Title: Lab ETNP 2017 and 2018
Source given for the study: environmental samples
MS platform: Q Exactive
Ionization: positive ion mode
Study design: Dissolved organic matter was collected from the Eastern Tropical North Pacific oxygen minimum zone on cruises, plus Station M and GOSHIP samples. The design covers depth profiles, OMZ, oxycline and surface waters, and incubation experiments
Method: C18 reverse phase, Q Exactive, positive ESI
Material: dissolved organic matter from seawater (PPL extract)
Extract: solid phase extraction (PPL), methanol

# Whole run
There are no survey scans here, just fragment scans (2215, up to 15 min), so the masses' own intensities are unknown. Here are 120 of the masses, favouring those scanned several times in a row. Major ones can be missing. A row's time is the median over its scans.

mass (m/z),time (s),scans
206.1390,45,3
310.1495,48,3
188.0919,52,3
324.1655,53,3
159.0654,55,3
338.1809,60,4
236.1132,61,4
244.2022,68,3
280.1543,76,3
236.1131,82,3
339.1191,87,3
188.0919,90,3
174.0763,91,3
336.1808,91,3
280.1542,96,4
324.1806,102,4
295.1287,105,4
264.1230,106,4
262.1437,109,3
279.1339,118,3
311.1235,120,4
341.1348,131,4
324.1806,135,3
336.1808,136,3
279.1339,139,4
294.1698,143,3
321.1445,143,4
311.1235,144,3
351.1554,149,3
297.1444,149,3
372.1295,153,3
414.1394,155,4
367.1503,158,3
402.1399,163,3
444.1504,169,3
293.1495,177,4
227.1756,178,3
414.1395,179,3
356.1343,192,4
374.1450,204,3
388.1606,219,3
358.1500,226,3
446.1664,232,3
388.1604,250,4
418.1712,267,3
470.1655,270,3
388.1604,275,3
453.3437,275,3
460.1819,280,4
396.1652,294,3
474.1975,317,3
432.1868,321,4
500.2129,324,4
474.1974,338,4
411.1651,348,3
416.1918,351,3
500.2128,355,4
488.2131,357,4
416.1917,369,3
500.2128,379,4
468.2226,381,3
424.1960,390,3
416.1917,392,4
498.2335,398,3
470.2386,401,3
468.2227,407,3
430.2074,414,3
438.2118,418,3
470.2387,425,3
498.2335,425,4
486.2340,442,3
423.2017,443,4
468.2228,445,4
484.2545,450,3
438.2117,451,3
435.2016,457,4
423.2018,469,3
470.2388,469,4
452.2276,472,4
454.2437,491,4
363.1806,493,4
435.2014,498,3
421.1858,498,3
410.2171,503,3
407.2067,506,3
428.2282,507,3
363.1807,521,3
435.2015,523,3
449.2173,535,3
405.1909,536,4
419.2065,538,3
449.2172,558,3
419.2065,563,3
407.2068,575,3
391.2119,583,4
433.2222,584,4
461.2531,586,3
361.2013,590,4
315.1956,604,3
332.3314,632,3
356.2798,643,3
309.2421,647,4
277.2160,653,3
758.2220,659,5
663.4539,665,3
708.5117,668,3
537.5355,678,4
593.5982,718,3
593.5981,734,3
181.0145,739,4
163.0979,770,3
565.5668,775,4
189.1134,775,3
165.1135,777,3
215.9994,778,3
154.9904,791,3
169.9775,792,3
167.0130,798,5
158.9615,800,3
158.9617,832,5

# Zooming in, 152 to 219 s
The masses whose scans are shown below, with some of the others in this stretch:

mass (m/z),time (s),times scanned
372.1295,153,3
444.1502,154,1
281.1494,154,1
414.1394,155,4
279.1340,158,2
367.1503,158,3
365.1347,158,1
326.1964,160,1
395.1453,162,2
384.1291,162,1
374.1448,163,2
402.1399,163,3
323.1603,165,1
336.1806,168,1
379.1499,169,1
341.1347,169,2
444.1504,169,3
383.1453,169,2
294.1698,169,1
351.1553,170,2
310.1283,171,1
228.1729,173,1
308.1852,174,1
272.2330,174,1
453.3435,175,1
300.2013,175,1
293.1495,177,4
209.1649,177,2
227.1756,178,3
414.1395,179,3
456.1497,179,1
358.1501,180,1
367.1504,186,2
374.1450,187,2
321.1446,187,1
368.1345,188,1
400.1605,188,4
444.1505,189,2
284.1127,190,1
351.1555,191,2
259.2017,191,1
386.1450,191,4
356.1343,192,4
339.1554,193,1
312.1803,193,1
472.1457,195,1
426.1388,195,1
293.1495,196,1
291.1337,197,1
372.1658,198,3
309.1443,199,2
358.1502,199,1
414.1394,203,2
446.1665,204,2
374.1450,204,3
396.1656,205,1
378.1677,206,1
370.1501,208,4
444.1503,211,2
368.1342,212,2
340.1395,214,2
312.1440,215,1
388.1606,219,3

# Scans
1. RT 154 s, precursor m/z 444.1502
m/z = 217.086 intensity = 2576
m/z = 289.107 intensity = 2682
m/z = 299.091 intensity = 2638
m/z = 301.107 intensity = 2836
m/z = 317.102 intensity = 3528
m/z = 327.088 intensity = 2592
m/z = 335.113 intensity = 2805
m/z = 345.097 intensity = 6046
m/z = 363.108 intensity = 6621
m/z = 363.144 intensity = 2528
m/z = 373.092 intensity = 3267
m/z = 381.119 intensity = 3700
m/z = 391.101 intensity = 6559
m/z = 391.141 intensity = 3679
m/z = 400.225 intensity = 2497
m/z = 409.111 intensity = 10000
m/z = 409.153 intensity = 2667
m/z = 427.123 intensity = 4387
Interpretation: C19H26NO11+; most likely C19H22O11 as [M+NH4]+. No structure assigned.
Annotated peaks: 427.123 = C19H23O11+ loss of NH3; 391.101 = C19H19O9+ loss of 2 H2O + NH3; 381.119 = C18H21O9+ loss of CH5NO2; 373.092 = C19H17O8+; 363.108 = C18H19O8+; 345.097 = C18H17O7+; 335.113 = C17H19O7+; 327.088 = C18H15O6+; 317.102 = C17H17O6+; 301.107 = C17H17O5+; 299.091 = C17H15O5+; 289.107 = C16H17O5+; 217.086 = C13H13O3+

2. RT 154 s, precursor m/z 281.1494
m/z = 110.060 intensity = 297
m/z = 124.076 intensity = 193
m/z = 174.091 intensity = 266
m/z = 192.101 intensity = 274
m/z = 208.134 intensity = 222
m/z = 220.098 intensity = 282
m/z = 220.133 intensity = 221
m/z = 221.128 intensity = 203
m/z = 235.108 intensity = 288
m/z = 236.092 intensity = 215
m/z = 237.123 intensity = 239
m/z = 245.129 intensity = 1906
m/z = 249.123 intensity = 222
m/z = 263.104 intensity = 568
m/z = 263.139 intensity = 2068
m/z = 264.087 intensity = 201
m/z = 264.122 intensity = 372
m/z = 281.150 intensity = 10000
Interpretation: Ion formula probably C14H21N2O4+. This scan alone may not settle the call.
Annotated peaks: 281.150 = precursor; 263.139 = C14H19N2O3+ loss of H2O; 249.123 = C13H17N2O3+ loss of CH4O; 245.129 = C14H17N2O2+ loss of 2 H2O; 237.123 = C12H17N2O3+ loss of C2H4O; 236.092 = C12H14NO4+ loss of C2H7N; 235.108 = C12H15N2O3+ loss of C2H6O; 221.128 = C12H17N2O2+ loss of C2H4O2; 220.133 = C13H18NO2+ loss of CH3NO2; 220.098 = C12H14NO3+ loss of C2H7NO; 208.134 = C12H18NO2+ loss of C2H3NO2; 192.101 = C11H14NO2+ loss of C3H7NO2; 174.091 = C11H12NO+; 124.076 = C7H10NO+; 110.060 = C6H8NO+

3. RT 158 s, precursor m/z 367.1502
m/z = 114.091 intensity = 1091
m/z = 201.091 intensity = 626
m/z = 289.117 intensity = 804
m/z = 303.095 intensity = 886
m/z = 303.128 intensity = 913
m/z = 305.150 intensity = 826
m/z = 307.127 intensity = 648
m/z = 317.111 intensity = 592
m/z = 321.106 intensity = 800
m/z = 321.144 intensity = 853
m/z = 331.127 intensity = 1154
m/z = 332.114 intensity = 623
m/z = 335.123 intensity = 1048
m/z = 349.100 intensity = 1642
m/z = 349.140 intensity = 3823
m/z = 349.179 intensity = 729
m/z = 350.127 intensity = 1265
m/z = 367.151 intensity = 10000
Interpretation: Ion formula probably C17H23N2O7+. This ion alone may not settle the call.
Annotated peaks: 367.151 = precursor; 349.140 = C17H21N2O6+ loss of H2O; 335.123 = C16H19N2O6+ loss of CH4O; 332.114 = C17H18NO6+ loss of H2O + NH3; 321.144 = C16H21N2O5+ loss of CH2O2; 305.150 = C16H21N2O4+ loss of CH2O3; 289.117 = C12H19NO7+•; 201.091 = C13H13O2+; 114.091 = C6H12NO+

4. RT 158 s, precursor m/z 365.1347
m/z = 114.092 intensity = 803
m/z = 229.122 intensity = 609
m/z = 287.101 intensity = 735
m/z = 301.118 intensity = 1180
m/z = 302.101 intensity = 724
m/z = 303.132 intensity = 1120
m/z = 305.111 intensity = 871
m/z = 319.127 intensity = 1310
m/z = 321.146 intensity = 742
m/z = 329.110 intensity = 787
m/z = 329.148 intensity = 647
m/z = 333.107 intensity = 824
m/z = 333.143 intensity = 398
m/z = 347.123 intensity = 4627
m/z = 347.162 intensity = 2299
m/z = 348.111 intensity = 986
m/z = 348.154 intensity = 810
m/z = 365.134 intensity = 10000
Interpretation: Ion formula probably C17H21N2O7+. This scan alone may not settle the call.
Annotated peaks: 365.134 = precursor; 347.123 = C17H19N2O6+ loss of H2O; 333.107 = C16H17N2O6+ loss of CH4O; 321.146 = C16H21N2O5+ loss of CO2; 302.101 = C16H16NO5+ loss of CH5NO2; 301.118 = C16H17N2O4+ loss of CH2O2 + H2O; 287.101 = C12H17NO7+•; 229.122 = C15H17O2+; 114.092 = C6H12NO+

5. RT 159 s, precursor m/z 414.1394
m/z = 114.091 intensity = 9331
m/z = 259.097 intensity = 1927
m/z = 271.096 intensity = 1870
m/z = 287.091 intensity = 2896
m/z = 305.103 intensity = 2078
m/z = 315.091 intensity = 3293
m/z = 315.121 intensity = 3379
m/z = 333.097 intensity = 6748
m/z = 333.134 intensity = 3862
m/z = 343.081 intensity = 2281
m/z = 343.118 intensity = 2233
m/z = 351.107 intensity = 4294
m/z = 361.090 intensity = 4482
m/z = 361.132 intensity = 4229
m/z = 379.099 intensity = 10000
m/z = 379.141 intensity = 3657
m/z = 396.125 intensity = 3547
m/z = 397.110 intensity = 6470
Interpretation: Ion formula C18H24NO10+; adduct and structure open.
Annotated peaks: 361.090 = C18H17O8+ loss of 2 H2O + NH3; 351.107 = C17H19O8+ loss of CH5NO2; 343.081 = C18H15O7+; 333.097 = C17H17O7+; 305.103 = C16H17O6+; 287.091 = C16H15O5+; 271.096 = C16H15O4+; 259.097 = C15H15O4+

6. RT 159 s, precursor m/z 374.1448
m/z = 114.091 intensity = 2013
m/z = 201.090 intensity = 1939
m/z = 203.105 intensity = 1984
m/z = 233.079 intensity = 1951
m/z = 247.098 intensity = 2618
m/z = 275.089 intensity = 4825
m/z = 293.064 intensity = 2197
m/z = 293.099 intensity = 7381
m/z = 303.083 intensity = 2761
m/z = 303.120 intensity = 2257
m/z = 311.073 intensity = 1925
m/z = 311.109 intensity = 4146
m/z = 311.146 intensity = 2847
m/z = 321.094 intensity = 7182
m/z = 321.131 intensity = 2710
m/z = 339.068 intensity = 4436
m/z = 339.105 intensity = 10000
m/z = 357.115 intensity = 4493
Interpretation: Ion formula C16H24NO9+; adduct and structure open. This scan alone may not settle the call.

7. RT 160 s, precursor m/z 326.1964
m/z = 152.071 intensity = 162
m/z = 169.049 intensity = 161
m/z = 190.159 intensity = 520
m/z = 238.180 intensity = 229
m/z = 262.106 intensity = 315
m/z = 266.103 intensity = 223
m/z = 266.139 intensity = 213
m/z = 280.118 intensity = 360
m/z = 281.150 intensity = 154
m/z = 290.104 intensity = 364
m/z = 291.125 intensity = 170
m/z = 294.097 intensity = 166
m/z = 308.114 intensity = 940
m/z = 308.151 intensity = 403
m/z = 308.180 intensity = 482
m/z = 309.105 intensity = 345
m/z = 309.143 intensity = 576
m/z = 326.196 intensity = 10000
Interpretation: Reads as calcium adduct ion (CaC11H32N3O5+).

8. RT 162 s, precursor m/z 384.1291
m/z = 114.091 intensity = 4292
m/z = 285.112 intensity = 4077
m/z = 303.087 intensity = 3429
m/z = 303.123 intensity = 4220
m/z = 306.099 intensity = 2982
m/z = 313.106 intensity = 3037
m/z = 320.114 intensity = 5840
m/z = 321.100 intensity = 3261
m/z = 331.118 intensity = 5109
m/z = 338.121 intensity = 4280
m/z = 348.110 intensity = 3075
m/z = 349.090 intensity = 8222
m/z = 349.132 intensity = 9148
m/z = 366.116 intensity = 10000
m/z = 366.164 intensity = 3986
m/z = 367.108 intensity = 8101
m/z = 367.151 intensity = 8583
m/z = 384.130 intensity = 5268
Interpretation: Ion formula C17H22NO9+; adduct and structure open. This ion alone may not settle the call.

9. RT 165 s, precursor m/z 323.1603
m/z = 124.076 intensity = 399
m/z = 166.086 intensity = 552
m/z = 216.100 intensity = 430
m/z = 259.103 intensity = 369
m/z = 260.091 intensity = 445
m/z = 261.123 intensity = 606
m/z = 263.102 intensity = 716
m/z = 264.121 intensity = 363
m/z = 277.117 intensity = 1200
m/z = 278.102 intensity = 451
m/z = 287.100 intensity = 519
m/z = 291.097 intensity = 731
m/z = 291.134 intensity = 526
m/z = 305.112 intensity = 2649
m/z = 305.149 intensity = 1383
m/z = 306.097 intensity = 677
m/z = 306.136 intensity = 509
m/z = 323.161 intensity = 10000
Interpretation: Ion formula probably C16H23N2O5+. This ion alone may not settle the call.
Annotated peaks: 323.161 = precursor; 305.149 = C16H21N2O4+ loss of H2O; 291.134 = C15H19N2O4+ loss of CH4O; 278.102 = C14H16NO5+ loss of C2H7N; 277.117 = C14H17N2O4+ loss of C2H6O; 263.102 = C13H15N2O4+ loss of C3H8O; 261.123 = C14H17N2O3+ loss of C2H6O2; 260.091 = C14H14NO4+; 166.086 = C9H12NO2+; 124.076 = C7H10NO+

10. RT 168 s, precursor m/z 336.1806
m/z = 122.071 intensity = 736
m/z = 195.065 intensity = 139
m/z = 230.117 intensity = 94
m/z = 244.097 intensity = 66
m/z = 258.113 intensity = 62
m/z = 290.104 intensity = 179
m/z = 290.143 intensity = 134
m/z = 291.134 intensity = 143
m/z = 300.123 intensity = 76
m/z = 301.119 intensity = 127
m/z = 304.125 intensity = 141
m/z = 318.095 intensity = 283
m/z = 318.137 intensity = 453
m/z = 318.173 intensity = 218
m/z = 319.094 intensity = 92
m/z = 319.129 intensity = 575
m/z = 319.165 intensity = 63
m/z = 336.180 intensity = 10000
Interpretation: Low-mass fragments fit 122.071 C6H8N3+. Formula: undetermined. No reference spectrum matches.

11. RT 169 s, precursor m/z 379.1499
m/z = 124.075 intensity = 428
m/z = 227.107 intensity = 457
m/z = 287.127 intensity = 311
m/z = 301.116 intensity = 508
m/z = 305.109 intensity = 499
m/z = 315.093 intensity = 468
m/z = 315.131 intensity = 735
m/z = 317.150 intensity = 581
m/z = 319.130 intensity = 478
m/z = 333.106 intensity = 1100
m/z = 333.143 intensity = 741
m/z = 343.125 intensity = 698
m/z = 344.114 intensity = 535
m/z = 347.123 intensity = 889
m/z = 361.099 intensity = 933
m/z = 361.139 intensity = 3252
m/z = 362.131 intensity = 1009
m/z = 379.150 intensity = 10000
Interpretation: Ion formula probably C18H23N2O7+.
Annotated peaks: 379.150 = precursor; 361.139 = C18H21N2O6+ loss of H2O; 347.123 = C17H19N2O6+ loss of CH4O; 344.114 = C18H18NO6+ loss of H2O + NH3; 333.143 = C17H21N2O5+ loss of CH2O2; 319.130 = C16H19N2O5+ loss of C2H4O2; 317.150 = C17H21N2O4+ loss of CH2O3; 315.131 = C14H21NO7+•; 301.116 = C13H19NO7+•; 287.127 = C17H19O4+ loss of CH4N2O3; 227.107 = C15H15O2+; 124.075 = C7H10NO+

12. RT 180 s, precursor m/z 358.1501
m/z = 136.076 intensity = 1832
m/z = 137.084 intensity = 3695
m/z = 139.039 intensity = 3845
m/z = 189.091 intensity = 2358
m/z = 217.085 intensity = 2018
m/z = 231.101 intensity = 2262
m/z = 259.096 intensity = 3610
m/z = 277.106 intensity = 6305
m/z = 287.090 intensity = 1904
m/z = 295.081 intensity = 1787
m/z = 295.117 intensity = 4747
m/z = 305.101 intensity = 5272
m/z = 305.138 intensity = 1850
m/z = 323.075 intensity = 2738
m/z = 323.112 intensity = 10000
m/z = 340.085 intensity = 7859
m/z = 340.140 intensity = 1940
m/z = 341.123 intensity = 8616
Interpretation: Ion formula C16H24NO8+; adduct and structure open.
Annotated peaks: 341.123 = C16H21O8+ loss of NH3; 340.140 = C16H22NO7+ loss of H2O; 323.112 = C16H19O7+ loss of H2O + NH3; 295.117 = C15H19O6+ loss of CH5NO2; 295.081 = C14H15O7+; 277.106 = C15H17O5+; 259.096 = C15H15O4+; 231.101 = C14H15O3+; 189.091 = C12H13O2+; 139.039 = C7H7O3+

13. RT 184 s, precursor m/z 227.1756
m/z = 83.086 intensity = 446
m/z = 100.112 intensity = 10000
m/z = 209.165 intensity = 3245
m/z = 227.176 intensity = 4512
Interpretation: Ion formula C12H23N2O2+; adduct and structure open.
Annotated peaks: 227.176 = precursor; 209.165 = C12H21N2O+ loss of H2O; 100.112 = C6H14N+; 83.086 = C6H11+

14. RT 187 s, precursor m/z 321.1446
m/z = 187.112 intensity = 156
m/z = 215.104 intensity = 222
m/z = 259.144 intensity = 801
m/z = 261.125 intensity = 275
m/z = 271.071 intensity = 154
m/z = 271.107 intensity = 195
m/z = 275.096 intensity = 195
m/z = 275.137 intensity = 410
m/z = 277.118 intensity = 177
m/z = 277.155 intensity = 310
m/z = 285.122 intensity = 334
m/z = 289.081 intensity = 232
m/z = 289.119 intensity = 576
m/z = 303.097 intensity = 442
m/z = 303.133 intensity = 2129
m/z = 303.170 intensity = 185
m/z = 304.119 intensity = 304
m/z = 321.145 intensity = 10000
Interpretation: Ion formula C16H21N2O5+; adduct and structure open.
Annotated peaks: 321.145 = precursor; 304.119 = C16H18NO5+ loss of NH3; 303.133 = C16H19N2O4+ loss of H2O; 289.119 = C15H17N2O4+ loss of CH4O; 285.122 = C16H17N2O3+ loss of 2 H2O; 277.155 = C15H21N2O3+ loss of CO2; 277.118 = C14H17N2O4+ loss of C2H4O; 271.107 = C15H15N2O3+; 259.144 = C15H19N2O2+ loss of CH2O3; 187.112 = C13H15O+

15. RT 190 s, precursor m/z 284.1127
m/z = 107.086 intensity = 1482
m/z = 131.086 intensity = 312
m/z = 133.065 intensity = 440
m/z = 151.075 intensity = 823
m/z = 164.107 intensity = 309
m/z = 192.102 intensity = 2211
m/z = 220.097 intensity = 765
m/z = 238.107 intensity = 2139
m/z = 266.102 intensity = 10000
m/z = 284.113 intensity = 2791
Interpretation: C13H18NO6+; most likely C13H17NO6 as [M+H]+. No structure assigned.
Annotated peaks: 284.113 = precursor; 266.102 = C13H16NO5+ loss of H2O; 238.107 = C12H16NO4+ loss of CH2O2; 220.097 = C12H14NO3+ loss of CH2O2 + H2O; 192.102 = C11H14NO2+ loss of C2H4O4; 151.075 = C9H11O2+; 133.065 = C9H9O+; 107.086 = C8H11+

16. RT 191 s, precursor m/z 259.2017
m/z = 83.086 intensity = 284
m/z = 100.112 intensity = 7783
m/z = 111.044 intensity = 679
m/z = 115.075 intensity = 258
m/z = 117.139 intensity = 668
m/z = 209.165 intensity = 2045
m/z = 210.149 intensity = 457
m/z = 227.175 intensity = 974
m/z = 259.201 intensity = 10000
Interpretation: C13H27N2O3+; most likely C13H26N2O3 as [M+H]+. No structure assigned.
Possible structures for C13H26N2O3 [M+H]+ (probability): 45% methyl 6-(6-aminohexylamino)-6-oxohexanoate, COC(=O)CCCCC(=O)NCCCCCCN; 18% 7-(6-aminohexylamino)-7-oxoheptanoic acid, NCCCCCCNC(=O)CCCCCC(=O)O; 37% other
Annotated peaks: 259.201 = precursor; 227.175 = C12H23N2O2+ loss of CH4O; 210.149 = C12H20NO2+; 209.165 = C12H21N2O+; 117.139 = C6H17N2+; 111.044 = C6H7O2+; 100.112 = C6H14N+

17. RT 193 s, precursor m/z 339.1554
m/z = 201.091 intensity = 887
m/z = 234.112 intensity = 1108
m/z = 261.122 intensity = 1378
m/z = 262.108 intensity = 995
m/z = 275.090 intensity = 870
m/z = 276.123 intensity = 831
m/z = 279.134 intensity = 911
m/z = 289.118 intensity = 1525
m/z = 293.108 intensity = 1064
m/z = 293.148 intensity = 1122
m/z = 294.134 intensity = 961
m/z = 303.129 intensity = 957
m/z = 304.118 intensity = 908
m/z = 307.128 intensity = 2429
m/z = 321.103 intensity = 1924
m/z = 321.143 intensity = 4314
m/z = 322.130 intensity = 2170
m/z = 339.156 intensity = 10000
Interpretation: Ion formula C16H23N2O6+; adduct and structure open.
Possible structures for C16H22N2O6 [M+H]+ (probability): 13% Pyriferine b, C=C1CCC(OC)C(=O)C1=C(O)C1(C)NC(=O)CCC(N)C(=O)O1; 87% other
Annotated peaks: 339.156 = precursor; 322.130 = C16H20NO6+ loss of NH3; 321.143 = C16H21N2O5+ loss of H2O; 307.128 = C15H19N2O5+ loss of CH4O; 304.118 = C16H18NO5+ loss of H2O + NH3; 294.134 = C15H20NO5+ loss of CH3NO; 289.118 = C15H17N2O4+; 279.134 = C14H19N2O4+ loss of C2H4O2; 276.123 = C15H18NO4+ loss of CH5NO2; 275.090 = C15H15O5+; 262.108 = C14H16NO4+ loss of C2H7NO2; 234.112 = C13H16NO3+; 201.091 = C13H13O2+

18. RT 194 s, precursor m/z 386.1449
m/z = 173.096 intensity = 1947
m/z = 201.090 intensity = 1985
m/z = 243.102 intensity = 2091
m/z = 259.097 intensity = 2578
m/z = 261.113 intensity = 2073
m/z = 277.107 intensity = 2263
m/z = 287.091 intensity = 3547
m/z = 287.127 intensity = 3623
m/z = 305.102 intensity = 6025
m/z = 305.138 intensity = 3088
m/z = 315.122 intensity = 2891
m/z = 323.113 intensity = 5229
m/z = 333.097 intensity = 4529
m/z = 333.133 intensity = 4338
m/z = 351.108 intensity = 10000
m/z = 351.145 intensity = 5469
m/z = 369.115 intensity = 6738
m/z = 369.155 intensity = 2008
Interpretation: C17H24NO9+; most likely C17H20O9 as [M+NH4]+. No structure assigned.
Annotated peaks: 351.108 = C17H19O8+ loss of H2O + NH3; 333.097 = C17H17O7+ loss of 2 H2O + NH3; 323.113 = C16H19O7+ loss of CH5NO2; 305.102 = C16H17O6+; 287.091 = C16H15O5+; 277.107 = C15H17O5+; 261.113 = C15H17O4+; 259.097 = C15H15O4+; 243.102 = C15H15O3+; 201.090 = C13H13O2+; 173.096 = C12H13O+

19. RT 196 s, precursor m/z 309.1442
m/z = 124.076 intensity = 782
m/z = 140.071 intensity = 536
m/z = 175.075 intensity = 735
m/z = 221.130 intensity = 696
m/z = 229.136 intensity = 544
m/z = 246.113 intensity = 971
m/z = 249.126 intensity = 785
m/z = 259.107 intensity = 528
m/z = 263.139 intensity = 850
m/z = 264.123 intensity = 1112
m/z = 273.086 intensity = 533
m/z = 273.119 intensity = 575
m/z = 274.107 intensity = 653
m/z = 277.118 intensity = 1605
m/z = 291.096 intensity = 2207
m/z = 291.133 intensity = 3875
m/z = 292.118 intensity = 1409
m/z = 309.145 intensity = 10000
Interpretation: Ion formula C15H21N2O5+; adduct and structure open.
Annotated peaks: 309.145 = precursor; 292.118 = C15H18NO5+ loss of NH3; 291.133 = C15H19N2O4+ loss of H2O; 277.118 = C14H17N2O4+ loss of CH4O; 274.107 = C15H16NO4+ loss of H2O + NH3; 264.123 = C14H18NO4+ loss of CH3NO; 263.139 = C14H19N2O3+ loss of CH2O2; 259.107 = C14H15N2O3+; 246.113 = C14H16NO3+ loss of CH5NO2; 175.075 = C11H11O2+; 140.071 = C7H10NO2+; 124.076 = C7H10NO+

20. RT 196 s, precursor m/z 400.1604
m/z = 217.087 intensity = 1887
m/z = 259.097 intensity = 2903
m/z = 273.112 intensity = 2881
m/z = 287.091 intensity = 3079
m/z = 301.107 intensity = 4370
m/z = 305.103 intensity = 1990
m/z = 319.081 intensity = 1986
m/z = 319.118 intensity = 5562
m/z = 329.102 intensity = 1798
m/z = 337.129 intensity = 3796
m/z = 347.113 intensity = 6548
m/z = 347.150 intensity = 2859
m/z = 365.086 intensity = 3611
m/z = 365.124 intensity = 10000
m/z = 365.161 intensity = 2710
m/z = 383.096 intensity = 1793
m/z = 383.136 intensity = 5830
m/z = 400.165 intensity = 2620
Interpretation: C18H26NO9+; most likely C18H22O9 as [M+NH4]+. No structure assigned.
Annotated peaks: 365.124 = C18H21O8+ loss of H2O + NH3; 347.113 = C18H19O7+ loss of 2 H2O + NH3; 337.129 = C17H21O7+ loss of CH5NO2; 329.102 = C18H17O6+; 319.118 = C17H19O6+; 319.081 = C16H15O7+; 305.103 = C16H17O6+; 301.107 = C17H17O5+; 287.091 = C16H15O5+; 273.112 = C16H17O4+; 259.097 = C15H15O4+; 217.087 = C13H13O3+

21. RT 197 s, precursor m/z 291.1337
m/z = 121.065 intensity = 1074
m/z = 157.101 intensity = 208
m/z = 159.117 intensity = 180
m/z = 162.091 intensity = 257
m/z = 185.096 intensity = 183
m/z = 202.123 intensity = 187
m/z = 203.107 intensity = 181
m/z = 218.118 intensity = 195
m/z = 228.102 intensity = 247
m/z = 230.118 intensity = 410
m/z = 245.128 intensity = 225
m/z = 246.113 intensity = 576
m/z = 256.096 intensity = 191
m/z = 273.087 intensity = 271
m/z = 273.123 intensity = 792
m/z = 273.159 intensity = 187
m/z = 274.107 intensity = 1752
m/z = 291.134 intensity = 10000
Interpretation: Ion formula C15H19N2O4+; adduct and structure open.
Annotated peaks: 291.134 = precursor; 274.107 = C15H16NO4+ loss of NH3; 273.123 = C15H17N2O3+ loss of H2O; 256.096 = C15H14NO3+ loss of H2O + NH3; 246.113 = C14H16NO3+ loss of CH3NO; 245.128 = C14H17N2O2+ loss of CH2O2; 230.118 = C14H16NO2+ loss of CH3NO2; 228.102 = C14H14NO2+ loss of CH5NO2; 218.118 = C13H16NO2+ loss of C2H3NO2; 203.107 = C13H15O2+ loss of C2H4N2O2; 202.123 = C13H16NO+ loss of C2H3NO3; 185.096 = C13H13O+; 162.091 = C10H12NO+; 159.117 = C12H15+; 157.101 = C12H13+; 121.065 = C8H9O+

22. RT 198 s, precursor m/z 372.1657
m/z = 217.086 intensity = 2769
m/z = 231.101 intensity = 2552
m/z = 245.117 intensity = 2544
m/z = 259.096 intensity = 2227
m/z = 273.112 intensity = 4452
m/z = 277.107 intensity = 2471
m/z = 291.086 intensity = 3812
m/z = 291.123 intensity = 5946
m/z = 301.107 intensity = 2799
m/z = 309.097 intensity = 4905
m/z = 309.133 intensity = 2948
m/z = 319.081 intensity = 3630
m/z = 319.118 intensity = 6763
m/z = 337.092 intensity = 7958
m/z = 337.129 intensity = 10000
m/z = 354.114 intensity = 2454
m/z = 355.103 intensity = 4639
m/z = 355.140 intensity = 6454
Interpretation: C17H26NO8+; most likely C17H22O8 as [M+NH4]+. No structure assigned.
Annotated peaks: 355.140 = C17H23O8+ loss of NH3; 337.129 = C17H21O7+ loss of H2O + NH3; 319.118 = C17H19O6+ loss of 2 H2O + NH3; 309.133 = C16H21O6+ loss of CH5NO2; 309.097 = C15H17O7+; 301.107 = C17H17O5+; 291.123 = C16H19O5+; 291.086 = C15H15O6+; 277.107 = C15H17O5+; 273.112 = C16H17O4+; 259.096 = C15H15O4+; 245.117 = C15H17O3+; 231.101 = C14H15O3+

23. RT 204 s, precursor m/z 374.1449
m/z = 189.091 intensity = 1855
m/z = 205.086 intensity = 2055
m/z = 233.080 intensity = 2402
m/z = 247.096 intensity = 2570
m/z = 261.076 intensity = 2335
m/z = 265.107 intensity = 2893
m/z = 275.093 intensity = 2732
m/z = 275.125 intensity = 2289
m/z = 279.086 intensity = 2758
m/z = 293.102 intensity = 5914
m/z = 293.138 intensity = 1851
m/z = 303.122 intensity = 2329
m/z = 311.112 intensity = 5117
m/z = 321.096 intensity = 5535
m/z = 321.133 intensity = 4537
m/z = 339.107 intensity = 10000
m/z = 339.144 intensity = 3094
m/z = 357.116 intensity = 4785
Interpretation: C16H24NO9+; most likely C16H20O9 as [M+NH4]+. No structure assigned.
Annotated peaks: 339.107 = C16H19O8+ loss of H2O + NH3; 321.096 = C16H17O7+ loss of 2 H2O + NH3; 311.112 = C15H19O7+ loss of CH5NO2; 293.102 = C15H17O6+; 279.086 = C14H15O6+; 275.093 = C15H15O5+; 265.107 = C14H17O5+; 261.076 = C14H13O5+; 247.096 = C14H15O4+; 233.080 = C13H13O4+; 205.086 = C12H13O3+; 189.091 = C12H13O2+

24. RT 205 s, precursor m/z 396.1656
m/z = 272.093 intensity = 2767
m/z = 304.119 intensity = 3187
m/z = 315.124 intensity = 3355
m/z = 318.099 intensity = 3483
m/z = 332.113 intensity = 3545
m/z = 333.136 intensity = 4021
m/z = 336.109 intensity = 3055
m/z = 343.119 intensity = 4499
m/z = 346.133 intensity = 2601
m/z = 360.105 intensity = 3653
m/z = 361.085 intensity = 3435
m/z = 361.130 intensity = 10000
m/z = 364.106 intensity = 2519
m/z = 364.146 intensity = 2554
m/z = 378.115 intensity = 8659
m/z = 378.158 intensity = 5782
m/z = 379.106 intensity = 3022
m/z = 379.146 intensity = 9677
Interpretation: Ion formula C19H26NO8+; adduct and structure open.
Annotated peaks: 361.130 = C19H21O7+ loss of H2O + NH3; 343.119 = C19H19O6+ loss of 2 H2O + NH3; 336.109 = C16H18NO7+ loss of C3H8O; 332.113 = C17H18NO6+; 318.099 = C16H16NO6+; 315.124 = C18H19O5+; 304.119 = C16H18NO5+ loss of C3H8O3

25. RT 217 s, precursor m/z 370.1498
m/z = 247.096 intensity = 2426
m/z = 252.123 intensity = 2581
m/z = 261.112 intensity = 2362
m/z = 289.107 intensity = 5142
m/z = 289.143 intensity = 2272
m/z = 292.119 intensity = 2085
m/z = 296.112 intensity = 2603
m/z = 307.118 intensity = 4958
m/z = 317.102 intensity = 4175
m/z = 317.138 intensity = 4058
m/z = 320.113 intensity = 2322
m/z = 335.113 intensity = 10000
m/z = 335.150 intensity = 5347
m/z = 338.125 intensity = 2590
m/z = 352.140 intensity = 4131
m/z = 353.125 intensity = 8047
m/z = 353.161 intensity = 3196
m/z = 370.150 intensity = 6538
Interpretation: Ion formula C17H24NO8+; adduct and structure open.
Annotated peaks: 370.150 = precursor; 353.125 = C17H21O8+ loss of NH3; 352.140 = C17H22NO7+ loss of H2O; 338.125 = C16H20NO7+ loss of CH4O; 335.113 = C17H19O7+ loss of H2O + NH3; 320.113 = C16H18NO6+; 317.102 = C17H17O6+ loss of 2 H2O + NH3; 307.118 = C16H19O6+ loss of CH5NO2; 296.112 = C14H18NO6+ loss of C3H6O2; 292.119 = C15H18NO5+ loss of C2H6O3; 289.107 = C16H17O5+; 261.112 = C15H17O4+; 252.123 = C13H18NO4+; 247.096 = C14H15O4+

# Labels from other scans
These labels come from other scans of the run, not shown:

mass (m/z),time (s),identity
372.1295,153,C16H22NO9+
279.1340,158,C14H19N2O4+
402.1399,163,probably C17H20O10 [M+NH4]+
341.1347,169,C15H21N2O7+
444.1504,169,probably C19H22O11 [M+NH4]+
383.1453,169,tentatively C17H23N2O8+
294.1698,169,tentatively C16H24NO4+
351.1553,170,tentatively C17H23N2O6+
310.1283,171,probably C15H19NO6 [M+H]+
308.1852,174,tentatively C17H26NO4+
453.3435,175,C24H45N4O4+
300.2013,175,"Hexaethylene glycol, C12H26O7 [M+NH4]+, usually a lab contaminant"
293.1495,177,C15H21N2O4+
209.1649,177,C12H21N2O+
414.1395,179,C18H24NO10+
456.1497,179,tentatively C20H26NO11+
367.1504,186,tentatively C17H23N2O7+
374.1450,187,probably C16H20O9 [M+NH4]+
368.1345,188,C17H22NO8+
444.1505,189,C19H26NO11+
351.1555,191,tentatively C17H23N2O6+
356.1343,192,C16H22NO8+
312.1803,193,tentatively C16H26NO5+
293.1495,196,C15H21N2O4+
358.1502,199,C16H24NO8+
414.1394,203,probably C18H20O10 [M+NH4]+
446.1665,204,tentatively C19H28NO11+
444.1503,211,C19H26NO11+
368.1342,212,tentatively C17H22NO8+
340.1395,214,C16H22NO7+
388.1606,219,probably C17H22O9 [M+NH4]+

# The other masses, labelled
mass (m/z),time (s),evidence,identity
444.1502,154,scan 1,probably C19H22O11 [M+NH4]+
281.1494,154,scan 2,tentatively C14H21N2O4+
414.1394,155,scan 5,C18H24NO10+
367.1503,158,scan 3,tentatively C17H23N2O7+
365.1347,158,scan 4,tentatively C17H21N2O7+
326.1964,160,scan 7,probably a calcium adduct ion
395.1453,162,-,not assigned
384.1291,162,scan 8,probably C17H22NO9+
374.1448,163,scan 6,probably C16H24NO9+
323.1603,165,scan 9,tentatively C16H23N2O5+
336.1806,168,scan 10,not assigned
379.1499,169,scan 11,tentatively C18H23N2O7+
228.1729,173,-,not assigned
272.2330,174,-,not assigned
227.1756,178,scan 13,C12H23N2O2+
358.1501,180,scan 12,C16H24NO8+
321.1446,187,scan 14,C16H21N2O5+
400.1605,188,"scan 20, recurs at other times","probably C18H22O9 [M+NH4]+ (perhaps background, or a peak's tail)"
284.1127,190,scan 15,probably C13H17NO6 [M+H]+
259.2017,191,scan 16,probably C13H26N2O3 [M+H]+
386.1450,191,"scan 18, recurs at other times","probably C17H20O9 [M+NH4]+ (perhaps background, or a peak's tail)"
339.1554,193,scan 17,C16H23N2O6+
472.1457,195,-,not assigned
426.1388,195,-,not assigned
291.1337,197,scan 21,C15H19N2O4+
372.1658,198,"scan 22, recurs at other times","probably C17H22O8 [M+NH4]+ (perhaps background, or a peak's tail)"
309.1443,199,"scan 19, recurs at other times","C15H21N2O5+ (perhaps background, or a peak's tail)"
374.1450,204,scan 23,probably C16H20O9 [M+NH4]+
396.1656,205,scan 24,C19H26NO8+
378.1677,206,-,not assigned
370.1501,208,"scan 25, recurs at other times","C17H24NO8+ (perhaps background, or a peak's tail)"
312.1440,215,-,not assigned